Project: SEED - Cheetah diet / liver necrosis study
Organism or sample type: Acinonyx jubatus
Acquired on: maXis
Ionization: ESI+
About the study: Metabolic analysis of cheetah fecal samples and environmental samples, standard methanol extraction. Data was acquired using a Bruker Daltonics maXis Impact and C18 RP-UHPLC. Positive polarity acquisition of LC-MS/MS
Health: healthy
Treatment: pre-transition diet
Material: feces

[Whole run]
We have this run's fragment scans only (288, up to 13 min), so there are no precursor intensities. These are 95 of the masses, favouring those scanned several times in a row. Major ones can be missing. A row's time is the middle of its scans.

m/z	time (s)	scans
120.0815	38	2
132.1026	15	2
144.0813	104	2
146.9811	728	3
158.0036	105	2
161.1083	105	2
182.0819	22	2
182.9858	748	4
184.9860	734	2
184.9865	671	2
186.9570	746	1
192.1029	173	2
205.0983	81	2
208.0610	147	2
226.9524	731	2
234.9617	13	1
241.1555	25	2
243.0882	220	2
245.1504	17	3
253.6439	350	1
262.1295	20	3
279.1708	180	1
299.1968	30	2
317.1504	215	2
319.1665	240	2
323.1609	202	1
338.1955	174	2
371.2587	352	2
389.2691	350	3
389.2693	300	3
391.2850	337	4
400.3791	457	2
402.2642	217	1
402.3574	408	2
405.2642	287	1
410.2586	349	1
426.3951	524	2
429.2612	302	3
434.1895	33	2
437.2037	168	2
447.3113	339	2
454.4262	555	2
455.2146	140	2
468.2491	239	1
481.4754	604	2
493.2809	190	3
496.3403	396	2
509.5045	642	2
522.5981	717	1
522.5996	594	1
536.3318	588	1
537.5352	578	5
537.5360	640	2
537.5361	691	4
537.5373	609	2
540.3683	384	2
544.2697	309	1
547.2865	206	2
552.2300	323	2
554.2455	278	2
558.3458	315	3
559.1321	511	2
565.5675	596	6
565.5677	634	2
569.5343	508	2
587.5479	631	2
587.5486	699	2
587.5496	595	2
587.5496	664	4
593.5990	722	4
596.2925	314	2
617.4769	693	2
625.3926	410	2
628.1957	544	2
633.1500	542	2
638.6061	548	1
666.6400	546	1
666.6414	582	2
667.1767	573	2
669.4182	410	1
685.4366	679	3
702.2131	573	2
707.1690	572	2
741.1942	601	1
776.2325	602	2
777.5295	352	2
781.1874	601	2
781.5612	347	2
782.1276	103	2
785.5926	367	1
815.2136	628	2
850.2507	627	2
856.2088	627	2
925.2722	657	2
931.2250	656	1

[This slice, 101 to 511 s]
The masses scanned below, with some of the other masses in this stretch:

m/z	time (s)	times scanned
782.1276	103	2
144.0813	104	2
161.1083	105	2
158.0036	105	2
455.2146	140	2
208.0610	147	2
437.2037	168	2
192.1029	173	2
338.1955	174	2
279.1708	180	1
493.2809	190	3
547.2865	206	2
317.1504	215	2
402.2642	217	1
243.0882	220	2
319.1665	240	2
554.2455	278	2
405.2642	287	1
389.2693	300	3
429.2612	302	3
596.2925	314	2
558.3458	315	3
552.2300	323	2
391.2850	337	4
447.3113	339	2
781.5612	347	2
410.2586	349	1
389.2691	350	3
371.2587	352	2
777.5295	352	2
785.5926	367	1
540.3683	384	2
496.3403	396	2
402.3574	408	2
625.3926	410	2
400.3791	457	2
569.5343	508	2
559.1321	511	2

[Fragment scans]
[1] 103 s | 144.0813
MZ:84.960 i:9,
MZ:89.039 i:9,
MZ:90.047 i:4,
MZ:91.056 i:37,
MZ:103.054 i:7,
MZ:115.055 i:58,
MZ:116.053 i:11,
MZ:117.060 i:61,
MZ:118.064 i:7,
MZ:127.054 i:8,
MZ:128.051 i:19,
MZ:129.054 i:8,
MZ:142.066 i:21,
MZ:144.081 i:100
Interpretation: Composition C10H10N+; not identified further. (p = 1.00). Likely class: Indoles and derivatives.
Fragment ions: 89.039 C7H5+ loss of C3H5N; 91.056 C7H7+ loss of C3H3N; 103.054 C8H7+ loss of C2H3N; 115.055 C9H7+ loss of CH3N; 128.051 C9H6N+ loss of CH4; 144.081 C10H10N+ (precursor)

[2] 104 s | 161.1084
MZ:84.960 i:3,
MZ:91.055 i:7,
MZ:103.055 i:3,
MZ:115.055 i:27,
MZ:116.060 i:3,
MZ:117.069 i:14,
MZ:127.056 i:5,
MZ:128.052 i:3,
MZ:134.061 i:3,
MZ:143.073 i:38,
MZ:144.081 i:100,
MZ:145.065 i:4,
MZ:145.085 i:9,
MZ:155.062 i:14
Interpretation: Likely Tryptamine, NCCc1c[nH]c2ccccc12 (C10H12N2, [M+H]+). (p = 0.83). Likely class: Indoles and derivatives.
Fragment ions: 91.055 C7H7+ loss of C3H6N2; 115.055 C9H7+ loss of CH6N2; 143.073 C10H9N+•; 144.081 C10H10N+ loss of NH3
Structure candidates for C10H12N2 [M+H]+, most likely first: Tryptamine, NCCc1c[nH]c2ccccc12 83%; other 17%

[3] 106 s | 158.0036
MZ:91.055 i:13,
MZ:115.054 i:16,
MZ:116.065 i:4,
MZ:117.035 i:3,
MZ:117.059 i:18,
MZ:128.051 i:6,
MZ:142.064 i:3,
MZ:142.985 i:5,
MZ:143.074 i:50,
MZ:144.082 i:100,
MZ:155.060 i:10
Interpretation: Formula: undetermined. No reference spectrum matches.

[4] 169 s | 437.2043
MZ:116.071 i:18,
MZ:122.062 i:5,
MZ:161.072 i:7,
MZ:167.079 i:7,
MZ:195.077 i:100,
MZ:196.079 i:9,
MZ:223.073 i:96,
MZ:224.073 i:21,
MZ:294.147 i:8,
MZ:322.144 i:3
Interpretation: Tentative composition C20H29N4O7+. (p = 0.58).
Fragment ions: 116.071 C5H10NO2+; 161.072 C9H9N2O+; 195.077 C9H11N2O3+; 223.073 C10H11N2O4+; 294.147 C14H20N3O4+

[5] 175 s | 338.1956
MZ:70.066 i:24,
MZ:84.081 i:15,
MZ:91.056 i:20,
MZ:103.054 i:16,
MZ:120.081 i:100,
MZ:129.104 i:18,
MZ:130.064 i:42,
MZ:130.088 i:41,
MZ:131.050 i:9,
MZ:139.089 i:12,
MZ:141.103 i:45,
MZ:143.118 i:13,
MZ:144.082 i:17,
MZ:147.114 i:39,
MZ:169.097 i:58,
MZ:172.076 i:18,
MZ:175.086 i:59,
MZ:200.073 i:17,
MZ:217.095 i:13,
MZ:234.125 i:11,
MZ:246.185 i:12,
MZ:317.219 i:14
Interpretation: Fragments with one fitting formula: 144.082 C10H10N+, 130.088 C6H12NO2+, 129.104 C6H13N2O+, 120.081 C8H10N+, 103.054 C8H7+, 91.056 C7H7+, 84.081 C5H10N+, 70.066 C4H8N+. Commonly read as 120.081 (phenylalanine immonium), 91.056 (benzyl or tropylium), 70.066 (proline immonium), though other structures fit. Formula: undetermined. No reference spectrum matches.

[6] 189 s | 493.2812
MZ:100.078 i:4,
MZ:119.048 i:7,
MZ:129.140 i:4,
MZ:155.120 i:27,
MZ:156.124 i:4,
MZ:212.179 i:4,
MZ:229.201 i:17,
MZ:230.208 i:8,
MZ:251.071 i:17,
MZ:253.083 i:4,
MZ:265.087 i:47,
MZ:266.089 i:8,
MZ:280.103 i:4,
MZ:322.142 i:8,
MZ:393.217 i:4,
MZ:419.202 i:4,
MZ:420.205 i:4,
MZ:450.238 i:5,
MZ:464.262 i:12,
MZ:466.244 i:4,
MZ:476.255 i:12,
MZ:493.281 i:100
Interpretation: Tentatively O=C1C2c3cc(ccc3OC2c2ccc(O)cc2)C2CC(O)=NCCCN1CCCCNCCCN2 or a related isomer (C28H36N4O4, [M+H]+). (p = 0.51).
Fragment ions: 119.048 C6H5N3+•; 129.140 C7H17N2+; 155.120 C8H15N2O+; 251.071 C16H11O3+; 265.087 C17H13O3+; 322.142 C18H18N4O2+•; 393.217 C24H29N2O3+; 450.238 C26H32N3O4+ loss of C2H5N; 476.255 C28H34N3O4+ loss of NH3; 493.281 C28H37N4O4+ (precursor)
Structure candidates for C28H36N4O4 [M+H]+, most likely first: O=C1C2c3cc(ccc3OC2c2ccc(O)cc2)C2CC(O)=NCCCN1CCCCNCCCN2 35%; O=C1CC2NCCCNCCCCN(CCCN1)C(=O)C=Cc1ccc(O)c(c1)Oc1ccc2cc1 12%; O=C1CC2NCCCNCCCCN(CCCN1)C(=O)C1c3c(cccc32)OC1c1ccc(O)cc1 11%; O=C1CC2NCCCCNCCCN(CCCN1)C(=O)C1c3cc2ccc3OC1c1ccc(O)cc1 6%; other 36%

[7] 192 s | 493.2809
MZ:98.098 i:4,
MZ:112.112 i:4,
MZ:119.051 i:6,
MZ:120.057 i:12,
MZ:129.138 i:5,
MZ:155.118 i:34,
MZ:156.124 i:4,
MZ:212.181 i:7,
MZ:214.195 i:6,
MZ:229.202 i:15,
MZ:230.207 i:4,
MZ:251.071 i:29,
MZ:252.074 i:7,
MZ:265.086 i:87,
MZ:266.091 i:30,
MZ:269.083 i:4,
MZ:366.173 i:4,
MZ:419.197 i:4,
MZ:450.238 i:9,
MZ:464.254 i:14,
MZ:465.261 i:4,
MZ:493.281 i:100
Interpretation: Tentatively O=C1C2c3cc(ccc3OC2c2ccc(O)cc2)C2CC(O)=NCCCN1CCCCNCCCN2 or a related isomer (C28H36N4O4, [M+H]+). (p = 0.51).
Fragment ions: 98.098 C6H12N+; 112.112 C7H14N+; 120.057 C6H6N3+; 129.138 C7H17N2+; 155.118 C8H15N2O+; 229.202 C11H25N4O+; 251.071 C16H11O3+; 366.173 C22H24NO4+; 419.197 C25H27N2O4+ loss of C3H10N2; 450.238 C26H32N3O4+ loss of C2H5N; 464.254 C27H34N3O4+ loss of CH3N; 493.281 C28H37N4O4+ (precursor)
Structure candidates for C28H36N4O4 [M+H]+, most likely first: O=C1C2c3cc(ccc3OC2c2ccc(O)cc2)C2CC(O)=NCCCN1CCCCNCCCN2 35%; O=C1CC2NCCCNCCCCN(CCCN1)C(=O)C=Cc1ccc(O)c(c1)Oc1ccc2cc1 12%; O=C1CC2NCCCNCCCCN(CCCN1)C(=O)C1c3c(cccc32)OC1c1ccc(O)cc1 11%; O=C1CC2NCCCCNCCCN(CCCN1)C(=O)C1c3cc2ccc3OC1c1ccc(O)cc1 6%; other 36%

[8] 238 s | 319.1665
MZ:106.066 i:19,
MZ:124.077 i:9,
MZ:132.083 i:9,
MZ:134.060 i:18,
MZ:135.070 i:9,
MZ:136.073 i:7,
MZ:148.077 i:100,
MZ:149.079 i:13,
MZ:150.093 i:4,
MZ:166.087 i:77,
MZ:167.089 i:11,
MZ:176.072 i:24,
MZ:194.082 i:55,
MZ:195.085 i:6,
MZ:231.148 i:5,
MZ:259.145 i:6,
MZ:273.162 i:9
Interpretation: Ion C17H23N2O4+, likely [M+H]+ of C17H22N2O4; structure open. (p = 0.88).
Fragment ions: 106.066 C7H8N+; 124.077 C7H10NO+; 134.060 C8H8NO+; 148.077 C9H10NO+; 150.093 C9H12NO+; 166.087 C9H12NO2+; 176.072 C10H10NO2+; 194.082 C10H12NO3+; 259.145 C15H19N2O2+ loss of C2H4O2; 273.162 C16H21N2O2+ loss of CH2O2

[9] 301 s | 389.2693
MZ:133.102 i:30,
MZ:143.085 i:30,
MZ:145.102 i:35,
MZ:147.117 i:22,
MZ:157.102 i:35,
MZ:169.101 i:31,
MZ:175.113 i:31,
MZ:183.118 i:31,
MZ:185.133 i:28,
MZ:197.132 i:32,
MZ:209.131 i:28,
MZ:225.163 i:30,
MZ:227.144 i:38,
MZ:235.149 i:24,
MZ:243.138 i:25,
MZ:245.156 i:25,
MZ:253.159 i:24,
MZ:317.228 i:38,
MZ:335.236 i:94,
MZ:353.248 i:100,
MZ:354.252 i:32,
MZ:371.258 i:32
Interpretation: Likely 7-Ketodeoxycholic acid, CC(CCC(=O)O)C1CCC2C3C(=O)CC4CC(O)CCC4(C)C3CC(O)C12C (C24H38O5, [M+H-H2O]+). (p = 0.73).
Fragment ions: 133.102 C10H13+; 143.085 C11H11+; 145.102 C11H13+; 147.117 C11H15+; 157.102 C12H13+; 169.101 C13H13+; 175.113 C12H15O+; 183.118 C14H15+; 185.133 C14H17+; 197.132 C15H17+; 225.163 C17H21+; 227.144 C16H19O+; 243.138 C16H19O2+; 245.156 C16H21O2+; 317.228 C24H29+; 353.248 C24H33O2+ loss of 2 H2O; 371.258 C24H35O3+ loss of H2O
Structure candidates, most likely first: 7-Ketodeoxycholic acid, CC(CCC(=O)O)C1CCC2C3C(=O)CC4CC(O)CCC4(C)C3CC(O)C12C as [M+H-H2O]+ 73%; 9(11),(5beta)-Cholenic acid-3alpha-ol-12-one, CC(CCC(=O)O)C1CCC2C3CCC4CC(O)CCC4(C)C3=CC(=O)C12C as [M+H]+ 4%; other 23%

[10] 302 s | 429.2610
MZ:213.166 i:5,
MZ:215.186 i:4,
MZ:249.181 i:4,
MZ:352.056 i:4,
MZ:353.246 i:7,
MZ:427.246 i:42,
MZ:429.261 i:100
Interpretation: Composition C24H38NaO5+; not identified further. A better scan would help confirm this.

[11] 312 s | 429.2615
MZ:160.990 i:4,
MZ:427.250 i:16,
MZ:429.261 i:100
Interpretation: Tentative composition C24H38NaO5+. A better scan would help confirm this.

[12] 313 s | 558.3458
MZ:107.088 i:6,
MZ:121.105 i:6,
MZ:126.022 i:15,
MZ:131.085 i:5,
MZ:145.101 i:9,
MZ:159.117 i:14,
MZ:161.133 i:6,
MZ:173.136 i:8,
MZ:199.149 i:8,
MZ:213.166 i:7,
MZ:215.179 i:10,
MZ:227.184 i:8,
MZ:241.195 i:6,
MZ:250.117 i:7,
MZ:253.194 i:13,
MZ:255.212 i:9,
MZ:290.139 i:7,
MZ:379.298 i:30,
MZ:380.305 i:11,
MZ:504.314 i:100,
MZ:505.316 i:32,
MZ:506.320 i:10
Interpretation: Ion C29H52NO7S+, likely [M+H]+ of C29H51NO7S; structure open. (p = 0.89). Likely class: Steroids and steroid derivatives.
Fragment ions: 126.022 C2H8NO3S+; 131.085 C10H11+; 145.101 C11H13+; 159.117 C12H15+; 161.133 C12H17+; 173.136 C10H21S+; 199.149 C15H19+; 213.166 C16H21+; 227.184 C14H27S+; 241.195 C18H25+; 255.212 C19H27+; 290.139 C16H20NO4+; 380.305 C19H42NO6+
Structure candidates for C29H51NO7S [M+H]+, most likely first: CC(CCCC(C)C1CCC2C3C(O)CC4CC(O)CCC4(C)C3CC(O)C12C)C(=O)NCCS(=O)(=O)O 44%; other 56%

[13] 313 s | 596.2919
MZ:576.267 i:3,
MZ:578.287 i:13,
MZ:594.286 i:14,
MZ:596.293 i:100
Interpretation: Tentative composition C26H46NO14+. A better scan would help confirm this.

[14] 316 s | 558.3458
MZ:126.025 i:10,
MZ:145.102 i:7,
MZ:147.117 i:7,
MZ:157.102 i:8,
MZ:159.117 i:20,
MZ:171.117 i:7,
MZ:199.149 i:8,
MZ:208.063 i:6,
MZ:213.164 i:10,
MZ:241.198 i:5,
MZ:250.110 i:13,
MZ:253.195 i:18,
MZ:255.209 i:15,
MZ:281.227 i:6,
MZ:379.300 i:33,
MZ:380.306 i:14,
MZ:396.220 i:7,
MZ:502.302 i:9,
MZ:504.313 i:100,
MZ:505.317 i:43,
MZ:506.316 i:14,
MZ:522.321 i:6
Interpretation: Ion C29H52NO7S+, likely [M+H]+ of C29H51NO7S; structure open. (p = 0.90).
Fragment ions: 145.102 C11H13+; 147.117 C11H15+; 157.102 C12H13+; 159.117 C12H15+; 171.117 C13H15+; 199.149 C15H19+; 208.063 C10H10NO4+; 213.164 C16H21+; 241.198 C15H29S+; 250.110 C13H16NO4+; 253.195 C19H25+; 281.227 C21H29+; 379.300 C27H39O+
Structure candidates for C29H51NO7S [M+H]+, most likely first: CC(CCCC(C)C1CCC2C3C(O)CC4CC(O)CCC4(C)C3CC(O)C12C)C(=O)NCCS(=O)(=O)O 44%; other 56%

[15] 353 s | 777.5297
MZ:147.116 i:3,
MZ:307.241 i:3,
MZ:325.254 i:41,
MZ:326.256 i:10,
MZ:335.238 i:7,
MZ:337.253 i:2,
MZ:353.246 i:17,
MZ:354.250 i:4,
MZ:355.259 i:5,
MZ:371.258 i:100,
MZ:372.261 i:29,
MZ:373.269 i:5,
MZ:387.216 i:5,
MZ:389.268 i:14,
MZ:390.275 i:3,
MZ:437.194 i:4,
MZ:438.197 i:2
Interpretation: Composition C48H73O8+; not identified further. A better scan would help confirm this. (p = 0.96).
Fragment ions: 325.254 C23H33O+; 335.238 C24H31O+; 371.258 C24H35O3+; 387.216 C30H27+

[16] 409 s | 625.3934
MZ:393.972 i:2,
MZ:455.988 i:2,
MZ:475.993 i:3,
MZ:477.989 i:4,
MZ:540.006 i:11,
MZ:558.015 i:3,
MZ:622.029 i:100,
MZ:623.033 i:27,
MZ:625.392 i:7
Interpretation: Tentative composition C34H57O10+. This spectrum alone may not be enough to confirm it. Much of the strong signal is not assigned to this ion.

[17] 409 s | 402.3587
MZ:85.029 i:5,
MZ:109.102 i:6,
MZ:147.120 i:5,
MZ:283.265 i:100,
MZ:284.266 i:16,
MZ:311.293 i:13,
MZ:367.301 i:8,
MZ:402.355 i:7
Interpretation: Tentatively 2-hexadecanoyloxyethyl-bis(2-hydroxyethyl)-methylazanium, CCCCCCCCCCCCCCCC(=O)OCC[N+](C)(CCO)CCO or a related isomer (C23H48NO4, [M]+). (p = 0.68).
Fragment ions: 85.029 C4H5O2+; 109.102 C8H13+; 283.265 C18H35O2+; 402.355 C23H48NO4+ (precursor)

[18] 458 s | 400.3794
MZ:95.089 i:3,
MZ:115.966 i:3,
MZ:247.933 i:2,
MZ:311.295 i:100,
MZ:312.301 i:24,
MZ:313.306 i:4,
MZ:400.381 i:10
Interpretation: Tentative composition C24H50NO3+. (p = 0.90).
Fragment ions: 311.295 C20H39O2+ loss of C4H11NO; 400.381 C24H50NO3+ (precursor)
Structure candidates for C24H50NO3 [M]+, most likely first: 2-hydroxyethyl-dimethyl-(2-octadecanoyloxyethyl)azanium, CCCCCCCCCCCCCCCCCC(=O)OCC[N+](C)(C)CCO 42%; other 58%

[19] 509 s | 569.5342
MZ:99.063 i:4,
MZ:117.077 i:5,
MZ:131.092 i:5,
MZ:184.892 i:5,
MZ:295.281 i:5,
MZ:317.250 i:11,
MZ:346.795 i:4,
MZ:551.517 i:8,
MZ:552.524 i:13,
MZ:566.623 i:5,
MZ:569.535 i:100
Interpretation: Tentative composition C39H69O2+. A better scan would help confirm this.

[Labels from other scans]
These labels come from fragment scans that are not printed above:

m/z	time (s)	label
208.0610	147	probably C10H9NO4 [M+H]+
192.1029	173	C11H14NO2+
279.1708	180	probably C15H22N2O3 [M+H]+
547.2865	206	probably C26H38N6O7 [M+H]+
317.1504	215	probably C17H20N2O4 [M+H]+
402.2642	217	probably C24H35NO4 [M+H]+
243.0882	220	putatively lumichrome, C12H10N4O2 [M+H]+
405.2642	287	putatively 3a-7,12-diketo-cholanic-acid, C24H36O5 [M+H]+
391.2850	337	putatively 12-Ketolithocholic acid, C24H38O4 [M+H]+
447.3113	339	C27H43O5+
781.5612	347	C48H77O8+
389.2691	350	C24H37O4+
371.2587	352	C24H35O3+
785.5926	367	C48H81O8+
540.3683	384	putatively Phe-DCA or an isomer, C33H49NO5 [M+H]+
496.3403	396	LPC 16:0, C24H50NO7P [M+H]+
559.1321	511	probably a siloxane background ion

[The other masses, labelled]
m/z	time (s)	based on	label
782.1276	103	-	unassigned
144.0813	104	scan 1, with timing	probably [M+H-NH3]+ of the molecule that gives 161.1083 (likely Tryptamine)
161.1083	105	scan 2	likely Tryptamine, C10H12N2 [M+H]+
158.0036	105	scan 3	unassigned
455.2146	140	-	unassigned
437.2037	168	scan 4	tentatively C20H29N4O7+
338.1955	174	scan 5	unassigned
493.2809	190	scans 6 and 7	tentatively O=C1C2c3cc(ccc3OC2c2ccc(O)cc2)C2CC(O)=NCCCN1CCCCNCCCN2 or an isomer, C28H36N4O4 [M+H]+
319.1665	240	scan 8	probably C17H22N2O4 [M+H]+
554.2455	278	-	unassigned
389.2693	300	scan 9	likely 7-Ketodeoxycholic acid, C24H38O5 [M+H-H2O]+
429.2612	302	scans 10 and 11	probably C24H38NaO5+
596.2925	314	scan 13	tentatively C26H46NO14+
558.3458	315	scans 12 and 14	probably C29H51NO7S [M+H]+
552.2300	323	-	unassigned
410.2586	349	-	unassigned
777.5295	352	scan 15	probably C48H73O8+
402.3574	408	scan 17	tentatively 2-hexadecanoyloxyethyl-bis(2-hydroxyethyl)-methylazanium or an isomer, C23H48NO4 [M]+, usually a lab contaminant
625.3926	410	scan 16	tentatively C34H57O10+ (the spectrum may be mixed)
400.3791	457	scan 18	tentatively C24H50NO3+
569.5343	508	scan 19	tentatively C39H69O2+

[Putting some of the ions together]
- At 105 s, 2 masses probably come from one molecule, likely Tryptamine (C10H12N2): 161.1083 [M+H]+ and 144.0813 [M+H-NH3]+.